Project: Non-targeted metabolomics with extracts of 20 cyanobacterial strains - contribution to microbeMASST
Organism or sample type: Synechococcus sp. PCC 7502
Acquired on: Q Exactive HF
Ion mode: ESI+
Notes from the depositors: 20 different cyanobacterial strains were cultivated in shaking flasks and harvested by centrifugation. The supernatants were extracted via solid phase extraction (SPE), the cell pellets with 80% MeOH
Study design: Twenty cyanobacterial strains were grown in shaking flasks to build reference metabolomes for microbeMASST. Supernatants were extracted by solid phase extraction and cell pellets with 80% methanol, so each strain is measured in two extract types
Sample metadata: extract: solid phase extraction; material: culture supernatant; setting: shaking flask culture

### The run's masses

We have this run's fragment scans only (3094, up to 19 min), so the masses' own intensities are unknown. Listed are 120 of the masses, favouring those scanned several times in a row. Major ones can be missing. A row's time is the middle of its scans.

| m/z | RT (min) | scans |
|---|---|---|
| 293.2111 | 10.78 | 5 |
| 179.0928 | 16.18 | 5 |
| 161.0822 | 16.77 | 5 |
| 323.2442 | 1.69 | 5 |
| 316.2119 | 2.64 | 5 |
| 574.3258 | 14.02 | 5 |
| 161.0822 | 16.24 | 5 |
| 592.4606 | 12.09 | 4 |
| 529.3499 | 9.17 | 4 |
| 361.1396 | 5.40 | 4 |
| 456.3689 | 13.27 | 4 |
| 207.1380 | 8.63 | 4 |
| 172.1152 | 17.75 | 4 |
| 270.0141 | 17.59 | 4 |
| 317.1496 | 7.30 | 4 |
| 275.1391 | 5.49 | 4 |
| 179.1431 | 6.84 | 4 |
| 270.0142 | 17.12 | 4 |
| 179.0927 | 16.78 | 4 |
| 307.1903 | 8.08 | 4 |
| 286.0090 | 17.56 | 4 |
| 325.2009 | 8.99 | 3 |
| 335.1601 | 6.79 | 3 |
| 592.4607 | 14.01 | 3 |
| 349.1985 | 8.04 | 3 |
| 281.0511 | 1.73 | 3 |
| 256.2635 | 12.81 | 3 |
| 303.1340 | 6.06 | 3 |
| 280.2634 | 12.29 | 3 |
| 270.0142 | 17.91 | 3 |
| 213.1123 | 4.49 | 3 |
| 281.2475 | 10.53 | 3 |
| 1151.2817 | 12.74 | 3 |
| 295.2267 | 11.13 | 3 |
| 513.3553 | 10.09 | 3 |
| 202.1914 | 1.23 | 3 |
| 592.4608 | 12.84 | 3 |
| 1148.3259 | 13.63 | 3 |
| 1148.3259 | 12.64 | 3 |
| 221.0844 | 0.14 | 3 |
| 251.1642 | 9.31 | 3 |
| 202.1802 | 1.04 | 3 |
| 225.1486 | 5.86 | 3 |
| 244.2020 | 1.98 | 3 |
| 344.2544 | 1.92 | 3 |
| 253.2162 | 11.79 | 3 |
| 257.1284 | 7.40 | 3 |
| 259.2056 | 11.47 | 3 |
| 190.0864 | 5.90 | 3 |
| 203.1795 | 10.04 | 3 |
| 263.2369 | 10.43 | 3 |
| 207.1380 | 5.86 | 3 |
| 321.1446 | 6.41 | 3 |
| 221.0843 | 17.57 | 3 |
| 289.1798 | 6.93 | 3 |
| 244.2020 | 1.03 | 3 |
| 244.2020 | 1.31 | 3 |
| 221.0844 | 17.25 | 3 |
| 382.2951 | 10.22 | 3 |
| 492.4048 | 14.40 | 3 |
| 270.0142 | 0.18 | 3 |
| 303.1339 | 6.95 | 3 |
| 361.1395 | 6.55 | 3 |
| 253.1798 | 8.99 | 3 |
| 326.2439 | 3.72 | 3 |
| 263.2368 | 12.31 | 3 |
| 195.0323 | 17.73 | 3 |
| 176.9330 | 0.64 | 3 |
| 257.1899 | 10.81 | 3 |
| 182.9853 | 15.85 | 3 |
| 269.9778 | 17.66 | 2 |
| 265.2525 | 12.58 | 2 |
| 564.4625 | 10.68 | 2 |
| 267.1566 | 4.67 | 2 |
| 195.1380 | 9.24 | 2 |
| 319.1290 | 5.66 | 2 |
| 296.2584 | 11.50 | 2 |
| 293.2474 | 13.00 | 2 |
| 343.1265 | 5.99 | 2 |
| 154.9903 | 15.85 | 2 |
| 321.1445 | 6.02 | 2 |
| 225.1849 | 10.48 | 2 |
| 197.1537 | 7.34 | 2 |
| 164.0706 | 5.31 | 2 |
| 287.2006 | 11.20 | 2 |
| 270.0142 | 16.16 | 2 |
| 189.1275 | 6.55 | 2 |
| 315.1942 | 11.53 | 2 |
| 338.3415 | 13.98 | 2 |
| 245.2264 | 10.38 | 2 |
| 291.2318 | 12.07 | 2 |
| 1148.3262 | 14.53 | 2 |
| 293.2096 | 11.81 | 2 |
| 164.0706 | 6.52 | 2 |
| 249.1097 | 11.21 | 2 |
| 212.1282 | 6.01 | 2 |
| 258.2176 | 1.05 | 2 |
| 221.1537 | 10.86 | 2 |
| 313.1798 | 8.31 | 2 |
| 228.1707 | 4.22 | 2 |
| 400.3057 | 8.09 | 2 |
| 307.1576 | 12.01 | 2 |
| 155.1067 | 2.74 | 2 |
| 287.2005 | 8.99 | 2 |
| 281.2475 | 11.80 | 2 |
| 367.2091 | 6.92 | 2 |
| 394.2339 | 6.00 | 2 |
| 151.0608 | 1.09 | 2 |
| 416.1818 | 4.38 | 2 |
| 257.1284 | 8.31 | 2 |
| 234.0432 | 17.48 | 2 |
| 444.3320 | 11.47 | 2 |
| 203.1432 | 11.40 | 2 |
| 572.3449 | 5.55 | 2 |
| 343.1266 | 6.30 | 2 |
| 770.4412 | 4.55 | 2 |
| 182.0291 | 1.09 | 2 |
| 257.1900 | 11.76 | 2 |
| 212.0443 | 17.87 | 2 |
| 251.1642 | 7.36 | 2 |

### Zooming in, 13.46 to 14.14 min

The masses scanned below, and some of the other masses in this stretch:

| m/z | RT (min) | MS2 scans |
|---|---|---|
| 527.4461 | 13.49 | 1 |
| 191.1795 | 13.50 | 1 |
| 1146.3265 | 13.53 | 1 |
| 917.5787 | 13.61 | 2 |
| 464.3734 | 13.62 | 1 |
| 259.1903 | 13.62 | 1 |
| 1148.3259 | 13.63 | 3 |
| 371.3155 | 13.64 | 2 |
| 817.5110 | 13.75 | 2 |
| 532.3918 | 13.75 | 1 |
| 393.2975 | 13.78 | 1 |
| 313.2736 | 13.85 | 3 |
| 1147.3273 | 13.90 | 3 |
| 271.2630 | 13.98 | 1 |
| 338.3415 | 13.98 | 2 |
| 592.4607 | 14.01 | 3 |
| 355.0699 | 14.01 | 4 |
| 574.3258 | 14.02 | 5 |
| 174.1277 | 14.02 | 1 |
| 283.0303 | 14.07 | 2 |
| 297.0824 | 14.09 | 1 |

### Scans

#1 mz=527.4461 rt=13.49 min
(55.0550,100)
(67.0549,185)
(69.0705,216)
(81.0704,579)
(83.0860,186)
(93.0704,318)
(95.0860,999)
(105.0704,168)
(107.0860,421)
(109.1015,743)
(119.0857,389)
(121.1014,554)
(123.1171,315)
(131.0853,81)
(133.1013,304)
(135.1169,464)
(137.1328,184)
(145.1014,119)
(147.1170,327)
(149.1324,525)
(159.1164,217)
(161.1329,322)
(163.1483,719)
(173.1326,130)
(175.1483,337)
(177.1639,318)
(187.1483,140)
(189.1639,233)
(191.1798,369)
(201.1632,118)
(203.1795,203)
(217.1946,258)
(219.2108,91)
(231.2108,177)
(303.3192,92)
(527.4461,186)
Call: Ion formula probably C35H59O3+. Confidence 0.59.
Possible structures (probability):
- CC(CCC1OCC(O)C1O)C1CCC2(C)C1CCC1(C)C2C=CC2C3(C)CCCC(C)(C)C3CCC21C as [M+H]+, p=23%
- 31-hydroxy-32,35-anhydrobacteriohopanetetrol, CC(CC(O)C1OCC(O)C1O)C1CCC2(C)C1CCC1(C)C2CCC2C3(C)CCCC(C)(C)C3CCC21C as [M+H-H2O]+, p=4%
- not listed, p=73%
Peak assignments:
- 527.4461 = C35H59O3+ precursor
- 231.2108 = C17H27+
- 219.2108 = C16H27+
- 203.1795 = C15H23+
- 191.1798 = C14H23+
- 189.1639 = C14H21+
- 187.1483 = C14H19+
- 177.1639 = C13H21+
- 175.1483 = C13H19+
- 173.1326 = C13H17+
- 163.1483 = C12H19+
- 161.1329 = C12H17+
- 159.1164 = C12H15+
- 149.1324 = C11H17+
- 147.1170 = C11H15+
- 145.1014 = C11H13+
- 137.1328 = C10H17+
- 135.1169 = C10H15+
- 133.1013 = C10H13+
- 131.0853 = C10H11+
- 123.1171 = C9H15+
- 121.1014 = C9H13+
- 119.0857 = C9H11+
- 109.1015 = C8H13+
- 107.0860 = C8H11+
- 105.0704 = C8H9+
- 95.0860 = C7H11+
- 93.0704 = C7H9+
- 83.0860 = C6H11+
- 81.0704 = C6H9+
- 69.0705 = C5H9+
- 67.0549 = C5H7+
- 55.0550 = C4H7+

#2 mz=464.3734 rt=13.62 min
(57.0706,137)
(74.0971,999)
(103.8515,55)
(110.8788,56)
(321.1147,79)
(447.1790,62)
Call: Ion formula probably C28H50NO4+. Confidence 0.89.
Peak assignments:
- 74.0971 = C4H12N+
- 57.0706 = C4H9+

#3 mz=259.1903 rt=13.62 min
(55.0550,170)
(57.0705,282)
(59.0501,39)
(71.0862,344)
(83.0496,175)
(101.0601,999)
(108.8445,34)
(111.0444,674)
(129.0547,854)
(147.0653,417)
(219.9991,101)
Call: Likely Mono(2-ethylhexyl) adipate, CCCCC(CC)COC(=O)CCCCC(=O)O or a close isomer (C14H26O4, [M+H]+). Confidence 0.83.
Possible structures for C14H26O4 [M+H]+ (probability):
- Mono(2-ethylhexyl) adipate, CCCCC(CC)COC(=O)CCCCC(=O)O, p=40%
- Diisobutyl adipate, CC(C)COC(=O)CCCCC(=O)OCC(C)C, p=4%
- not listed, p=56%
Peak assignments:
- 147.0653 = C6H11O4+ (loss of C8H16)
- 129.0547 = C6H9O3+ (loss of C8H18O)
- 111.0444 = C6H7O2+
- 101.0601 = C5H9O2+ (loss of C9H18O2)
- 83.0496 = C5H7O+ (loss of C9H20O3)
- 71.0862 = C5H11+ (loss of C9H16O4)
- 57.0705 = C4H9+
- 55.0550 = C4H7+

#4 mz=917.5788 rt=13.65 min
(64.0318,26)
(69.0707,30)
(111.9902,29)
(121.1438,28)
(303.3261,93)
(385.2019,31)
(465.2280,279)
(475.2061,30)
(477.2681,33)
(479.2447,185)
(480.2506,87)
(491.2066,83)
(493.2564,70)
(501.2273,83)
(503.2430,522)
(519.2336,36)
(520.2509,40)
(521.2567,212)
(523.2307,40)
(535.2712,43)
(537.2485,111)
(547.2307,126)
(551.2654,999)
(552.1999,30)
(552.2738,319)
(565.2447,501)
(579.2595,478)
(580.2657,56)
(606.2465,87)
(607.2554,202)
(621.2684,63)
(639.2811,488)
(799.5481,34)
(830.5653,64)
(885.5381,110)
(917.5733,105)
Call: Ion formula probably C56H77N4O7+. Confidence 0.54.
Possible structures for C56H76N4O7 [M+H]+ (probability):
- C=Cc1c(C)c2cc3nc(c4c5nc(cc6[nH]c(cc1[nH]2)c(C)c6CC)C(C)=C5C(=O)OC4(OC)C(=O)OC)C(CCC(=O)OCC=C(C)CCCC(C)CCCC(C)CCCC(C)C)C3C, p=27%
- C=Cc1c2[nH]c(c1C)C=C1N=C(C(=C(O)C(=O)OC)C3=NC(=CC4=NC(=C2)C(C)=C4CC)C(C)=C3C(=O)OC)C(CCC(=O)OCC=C(C)CCCC(C)CCCC(C)CCCC(C)C)C1C, p=4%
- not listed, p=69%
Peak assignments:
- 917.5733 = C56H77N4O7+ precursor
- 607.2554 = C35H35N4O6+
- 565.2447 = C33H33N4O5+
- 552.2738 = C33H36N4O4+•
- 551.2654 = C33H35N4O4+
- 537.2485 = C29H35N3O7+•
- 521.2567 = C32H33N4O3+
- 465.2280 = C28H33O6+

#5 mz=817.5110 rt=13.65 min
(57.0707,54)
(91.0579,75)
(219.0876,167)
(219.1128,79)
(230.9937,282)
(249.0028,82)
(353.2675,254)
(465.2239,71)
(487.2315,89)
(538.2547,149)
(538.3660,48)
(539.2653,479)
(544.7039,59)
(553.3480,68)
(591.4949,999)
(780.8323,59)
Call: Probably SQDG 32:0, C41H78O12S, as [M+Na]+. This ion alone may not settle the call. Confidence 0.78.
Peak assignments:
- 353.2675 = C19H38NaO4+
- 219.0876 = C9H15O6+
- 91.0579 = C4H11S+
- 57.0707 = C4H9+

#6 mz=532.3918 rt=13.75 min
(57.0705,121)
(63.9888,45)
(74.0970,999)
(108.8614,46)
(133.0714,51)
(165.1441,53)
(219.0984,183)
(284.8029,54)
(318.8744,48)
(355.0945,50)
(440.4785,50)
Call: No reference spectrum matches. No confident formula. By mass alone: 74.0970 C4H12N+, 57.0705 C4H9+.

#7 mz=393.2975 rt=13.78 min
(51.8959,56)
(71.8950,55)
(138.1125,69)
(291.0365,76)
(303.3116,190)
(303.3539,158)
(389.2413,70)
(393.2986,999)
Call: The ion is C22H42NaO4+. This ion alone may not settle the call.

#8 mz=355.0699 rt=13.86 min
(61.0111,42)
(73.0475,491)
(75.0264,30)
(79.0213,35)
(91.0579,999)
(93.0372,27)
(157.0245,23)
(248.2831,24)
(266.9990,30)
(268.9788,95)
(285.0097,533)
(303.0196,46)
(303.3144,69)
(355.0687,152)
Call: Likely siloxane background ion. Confidence 0.95.

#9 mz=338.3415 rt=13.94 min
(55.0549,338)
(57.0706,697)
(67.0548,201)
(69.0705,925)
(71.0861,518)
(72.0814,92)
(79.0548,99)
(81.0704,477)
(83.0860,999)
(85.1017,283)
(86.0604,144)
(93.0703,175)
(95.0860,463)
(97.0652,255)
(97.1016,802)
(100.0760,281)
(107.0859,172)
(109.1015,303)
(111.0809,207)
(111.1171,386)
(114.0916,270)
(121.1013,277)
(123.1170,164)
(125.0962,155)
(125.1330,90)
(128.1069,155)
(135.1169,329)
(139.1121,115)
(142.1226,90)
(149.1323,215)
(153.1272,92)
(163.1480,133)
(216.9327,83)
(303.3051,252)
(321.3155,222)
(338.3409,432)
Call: Ion C22H44NO+, likely [M+H]+ of C22H43NO; structure open. Confidence 0.94.
Peak assignments:
- 338.3409 = C22H44NO+ precursor
- 321.3155 = C22H41O+ (loss of NH3)
- 303.3051 = C22H39+ (loss of H2O + NH3)
- 163.1480 = C12H19+
- 153.1272 = C10H17O+ (loss of C12H27N)
- 149.1323 = C11H17+
- 142.1226 = C8H16NO+ (loss of C14H28)
- 139.1121 = C9H15O+ (loss of C13H29N)
- 135.1169 = C10H15+
- 128.1069 = C7H14NO+
- 125.1330 = C9H17+
- 125.0962 = C8H13O+
- 123.1170 = C9H15+
- 121.1013 = C9H13+
- 114.0916 = C6H12NO+
- 111.1171 = C8H15+
- 111.0809 = C7H11O+
- 109.1015 = C8H13+
- 107.0859 = C8H11+
- 100.0760 = C5H10NO+
- 97.1016 = C7H13+
- 97.0652 = C6H9O+
- 95.0860 = C7H11+
- 93.0703 = C7H9+
- 86.0604 = C4H8NO+
- 85.1017 = C6H13+
- 83.0860 = C6H11+
- 81.0704 = C6H9+
- 79.0548 = C6H7+
- 72.0814 = C4H10N+
- 71.0861 = C5H11+
- 69.0705 = C5H9+
- 67.0548 = C5H7+
- 57.0706 = C4H9+
- 55.0549 = C4H7+

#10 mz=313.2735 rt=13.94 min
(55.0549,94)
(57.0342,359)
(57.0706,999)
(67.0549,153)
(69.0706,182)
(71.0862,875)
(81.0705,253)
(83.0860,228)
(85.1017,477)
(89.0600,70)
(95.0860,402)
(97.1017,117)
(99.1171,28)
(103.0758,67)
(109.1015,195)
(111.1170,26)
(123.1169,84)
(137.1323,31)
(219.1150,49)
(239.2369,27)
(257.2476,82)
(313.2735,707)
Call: Probably MG 16:0, C19H38O4, as [M+H-H2O]+. Confidence 0.84.
Peak assignments:
- 313.2735 = C19H37O3+ precursor
- 257.2476 = C16H33O2+ (loss of C3H4O)
- 123.1169 = C9H15+ (loss of C10H22O3)
- 109.1015 = C8H13+
- 103.0758 = C5H11O2+
- 97.1017 = C7H13+
- 95.0860 = C7H11+
- 85.1017 = C6H13+
- 83.0860 = C6H11+
- 81.0705 = C6H9+
- 71.0862 = C5H11+
- 69.0706 = C5H9+
- 67.0549 = C5H7+
- 57.0706 = C4H9+
- 57.0342 = C3H5O+
- 55.0549 = C4H7+

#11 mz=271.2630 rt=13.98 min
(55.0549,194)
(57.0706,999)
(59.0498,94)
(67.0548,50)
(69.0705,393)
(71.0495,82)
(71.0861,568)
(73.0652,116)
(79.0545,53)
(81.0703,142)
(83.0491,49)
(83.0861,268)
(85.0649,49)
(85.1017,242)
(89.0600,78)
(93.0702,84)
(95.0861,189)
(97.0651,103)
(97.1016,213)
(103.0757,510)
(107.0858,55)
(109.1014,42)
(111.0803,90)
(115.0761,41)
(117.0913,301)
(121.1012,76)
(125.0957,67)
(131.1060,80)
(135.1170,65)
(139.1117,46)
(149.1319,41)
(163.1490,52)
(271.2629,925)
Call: Ion C17H35O2+, likely [M+H]+ of C17H34O2; structure open. Confidence 0.99. Likely class: Fatty Acyls.
Possible structures for C17H34O2 [M+H]+ (probability):
- Methyl hexadecanoate, CCCCCCCCCCCCCCCC(=O)OC, p=38%
- not listed, p=62%
Peak assignments:
- 271.2629 = C17H35O2+ precursor
- 139.1117 = C9H15O+
- 135.1170 = C10H15+
- 125.0957 = C8H13O+
- 121.1012 = C9H13+
- 117.0913 = C6H13O2+ (loss of C11H22)
- 115.0761 = C6H11O2+ (loss of C11H24)
- 111.0803 = C7H11O+
- 109.1014 = C8H13+
- 107.0858 = C8H11+
- 103.0757 = C5H11O2+ (loss of C12H24)
- 97.1016 = C7H13+ (loss of C10H22O2)
- 97.0651 = C6H9O+
- 95.0861 = C7H11+
- 93.0702 = C7H9+
- 85.1017 = C6H13+ (loss of C11H22O2)
- 85.0649 = C5H9O+ (loss of C12H26O)
- 83.0861 = C6H11+ (loss of C11H24O2)
- 83.0491 = C5H7O+
- 81.0703 = C6H9+
- 79.0545 = C6H7+
- 73.0652 = C4H9O+ (loss of C13H26O)
- 71.0861 = C5H11+
- 71.0495 = C4H7O+
- 69.0705 = C5H9+
- 67.0548 = C5H7+
- 59.0498 = C3H7O+
- 57.0706 = C4H9+
- 55.0549 = C4H7+

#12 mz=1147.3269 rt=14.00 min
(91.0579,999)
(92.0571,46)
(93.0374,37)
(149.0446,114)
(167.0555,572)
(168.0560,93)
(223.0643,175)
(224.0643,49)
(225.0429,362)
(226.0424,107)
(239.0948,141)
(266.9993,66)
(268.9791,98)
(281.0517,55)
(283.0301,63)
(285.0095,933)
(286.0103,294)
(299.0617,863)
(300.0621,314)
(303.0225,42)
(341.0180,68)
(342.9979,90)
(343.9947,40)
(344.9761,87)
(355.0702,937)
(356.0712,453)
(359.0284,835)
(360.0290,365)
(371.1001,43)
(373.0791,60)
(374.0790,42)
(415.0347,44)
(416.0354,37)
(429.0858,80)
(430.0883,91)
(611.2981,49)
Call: Likely siloxane background ion. Confidence 0.95.

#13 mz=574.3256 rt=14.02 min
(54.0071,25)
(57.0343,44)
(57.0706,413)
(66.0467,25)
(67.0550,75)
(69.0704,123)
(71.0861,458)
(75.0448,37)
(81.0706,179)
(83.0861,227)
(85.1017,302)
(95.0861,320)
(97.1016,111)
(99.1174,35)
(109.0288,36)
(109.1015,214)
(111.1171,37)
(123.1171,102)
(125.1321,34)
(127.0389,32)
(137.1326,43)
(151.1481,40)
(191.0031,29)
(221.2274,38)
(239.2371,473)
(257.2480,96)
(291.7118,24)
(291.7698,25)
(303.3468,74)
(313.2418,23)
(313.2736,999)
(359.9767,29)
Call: The ion is C25H52NO11S+. Confidence 0.98.
Peak assignments:
- 257.2480 = C16H33O2+
- 239.2371 = C16H31O+
- 137.1326 = C10H17+
- 123.1171 = C9H15+
- 109.1015 = C8H13+
- 97.1016 = C7H13+
- 95.0861 = C7H11+
- 85.1017 = C6H13+
- 83.0861 = C6H11+
- 81.0706 = C6H9+
- 71.0861 = C5H11+
- 69.0704 = C5H9+
- 67.0550 = C5H7+
- 57.0706 = C4H9+
- 57.0343 = C3H5O+

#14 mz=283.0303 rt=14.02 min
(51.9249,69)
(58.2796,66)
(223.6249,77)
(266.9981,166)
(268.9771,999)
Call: Likely inorganic or metal-containing ion. A better scan would help confirm this. Confidence 0.78.

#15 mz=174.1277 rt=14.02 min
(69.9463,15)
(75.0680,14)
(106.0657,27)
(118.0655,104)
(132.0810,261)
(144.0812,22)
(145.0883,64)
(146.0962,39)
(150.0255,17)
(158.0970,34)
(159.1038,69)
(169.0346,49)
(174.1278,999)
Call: [M+H]+ of C12H15N, probably 2,2,4-Trimethyl-1,2-dihydroquinoline, CC1=CC(C)(C)Nc2ccccc21. Confidence 0.85.
Possible structures for C12H15N [M+H]+ (probability):
- 2,2,4-Trimethyl-1,2-dihydroquinoline, CC1=CC(C)(C)Nc2ccccc21, p=85%
- not listed, p=15%
Peak assignments:
- 174.1278 = C12H16N+ precursor
- 159.1038 = C11H13N+•
- 158.0970 = C11H12N+ (loss of CH4)
- 146.0962 = C10H12N+ (loss of C2H4)
- 145.0883 = C10H11N+•
- 144.0812 = C10H10N+ (loss of C2H6)
- 132.0810 = C9H10N+ (loss of C3H6)
- 118.0655 = C8H8N+ (loss of C4H8)
- 106.0657 = C7H8N+ (loss of C5H8)

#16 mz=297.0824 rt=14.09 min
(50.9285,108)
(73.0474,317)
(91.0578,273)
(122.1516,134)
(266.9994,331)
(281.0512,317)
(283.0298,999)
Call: Likely iron adduct ion: FeC10H25O4S+. Confidence 0.68.

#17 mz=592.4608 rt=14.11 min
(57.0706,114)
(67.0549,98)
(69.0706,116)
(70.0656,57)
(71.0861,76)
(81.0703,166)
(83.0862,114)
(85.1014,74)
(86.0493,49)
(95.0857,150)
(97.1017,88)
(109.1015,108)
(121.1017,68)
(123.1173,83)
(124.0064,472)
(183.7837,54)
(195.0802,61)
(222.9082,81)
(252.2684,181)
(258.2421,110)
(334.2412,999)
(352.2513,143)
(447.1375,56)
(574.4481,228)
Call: [M+H]+ of C32H65NO6S; a weak lead is CC(C)CCCCCCCCCCCC(O)C(CS(=O)(=O)O)NC(=O)C(O)CCCCCCCCCCC(C)C or something close to it. Confidence 0.51.
Possible structures for C32H65NO6S [M+H]+ (probability):
- CC(C)CCCCCCCCCCCC(O)C(CS(=O)(=O)O)NC(=O)C(O)CCCCCCCCCCC(C)C, p=18%
- CCCCCCCCCCCCCCC(O)C(CS(=O)(=O)O)NC(=O)C(O)CCCCCCCCCCCCC, p=12%
- not listed, p=70%
Peak assignments:
- 334.2412 = C17H36NO3S+
- 252.2684 = C17H34N+
- 124.0064 = C2H6NO3S+
- 123.1173 = C9H15+
- 121.1017 = C9H13+
- 109.1015 = C8H13+
- 97.1017 = C7H13+
- 95.0857 = C7H11+
- 85.1014 = C6H13+
- 83.0862 = C6H11+
- 81.0703 = C6H9+
- 71.0861 = C5H11+
- 70.0656 = C4H8N+
- 69.0706 = C5H9+
- 67.0549 = C5H7+
- 57.0706 = C4H9+

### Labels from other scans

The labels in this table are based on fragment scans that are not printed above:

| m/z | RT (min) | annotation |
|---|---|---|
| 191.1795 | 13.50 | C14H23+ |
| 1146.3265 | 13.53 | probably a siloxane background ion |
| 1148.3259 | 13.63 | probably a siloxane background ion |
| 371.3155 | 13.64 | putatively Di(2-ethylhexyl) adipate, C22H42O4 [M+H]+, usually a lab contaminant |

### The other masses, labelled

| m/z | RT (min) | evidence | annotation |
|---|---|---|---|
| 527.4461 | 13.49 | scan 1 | tentatively C35H59O3+ |
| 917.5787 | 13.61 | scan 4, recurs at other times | tentatively C56H77N4O7+ (perhaps background, or a peak's tail) |
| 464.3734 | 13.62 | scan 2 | tentatively C28H50NO4+ |
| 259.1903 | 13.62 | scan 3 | likely Mono(2-ethylhexyl) adipate or an isomer, C14H26O4 [M+H]+, usually a lab contaminant |
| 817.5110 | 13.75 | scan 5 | likely SQDG 32:0, C41H78O12S [M+Na]+ |
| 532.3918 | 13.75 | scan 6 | not assigned |
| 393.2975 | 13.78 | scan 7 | probably C22H42NaO4+ |
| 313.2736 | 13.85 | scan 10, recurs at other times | likely MG 16:0, C19H38O4 [M+H-H2O]+ (perhaps background, or a peak's tail) |
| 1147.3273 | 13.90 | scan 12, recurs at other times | probably a siloxane background ion (perhaps background, or a peak's tail) |
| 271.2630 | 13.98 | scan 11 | probably C17H34O2 [M+H]+ |
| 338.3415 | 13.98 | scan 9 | probably C22H43NO [M+H]+ |
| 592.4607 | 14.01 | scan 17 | tentatively CC(C)CCCCCCCCCCCC(O)C(CS(=O)(=O)O)NC(=O)C(O)CCCCCCCCCCC(C)C or an isomer, C32H65NO6S [M+H]+ |
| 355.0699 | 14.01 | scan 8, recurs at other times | probably a siloxane background ion (perhaps background, or a peak's tail) |
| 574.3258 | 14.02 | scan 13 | C25H52NO11S+ |
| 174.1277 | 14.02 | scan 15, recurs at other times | likely 2,2,4-Trimethyl-1,2-dihydroquinoline, C12H15N [M+H]+, usually a lab contaminant (perhaps background, or a peak's tail) |
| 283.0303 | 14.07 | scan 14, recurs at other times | probably an inorganic or metal-containing ion (perhaps background, or a peak's tail) |
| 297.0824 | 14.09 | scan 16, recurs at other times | probably an iron adduct ion (perhaps background, or a peak's tail) |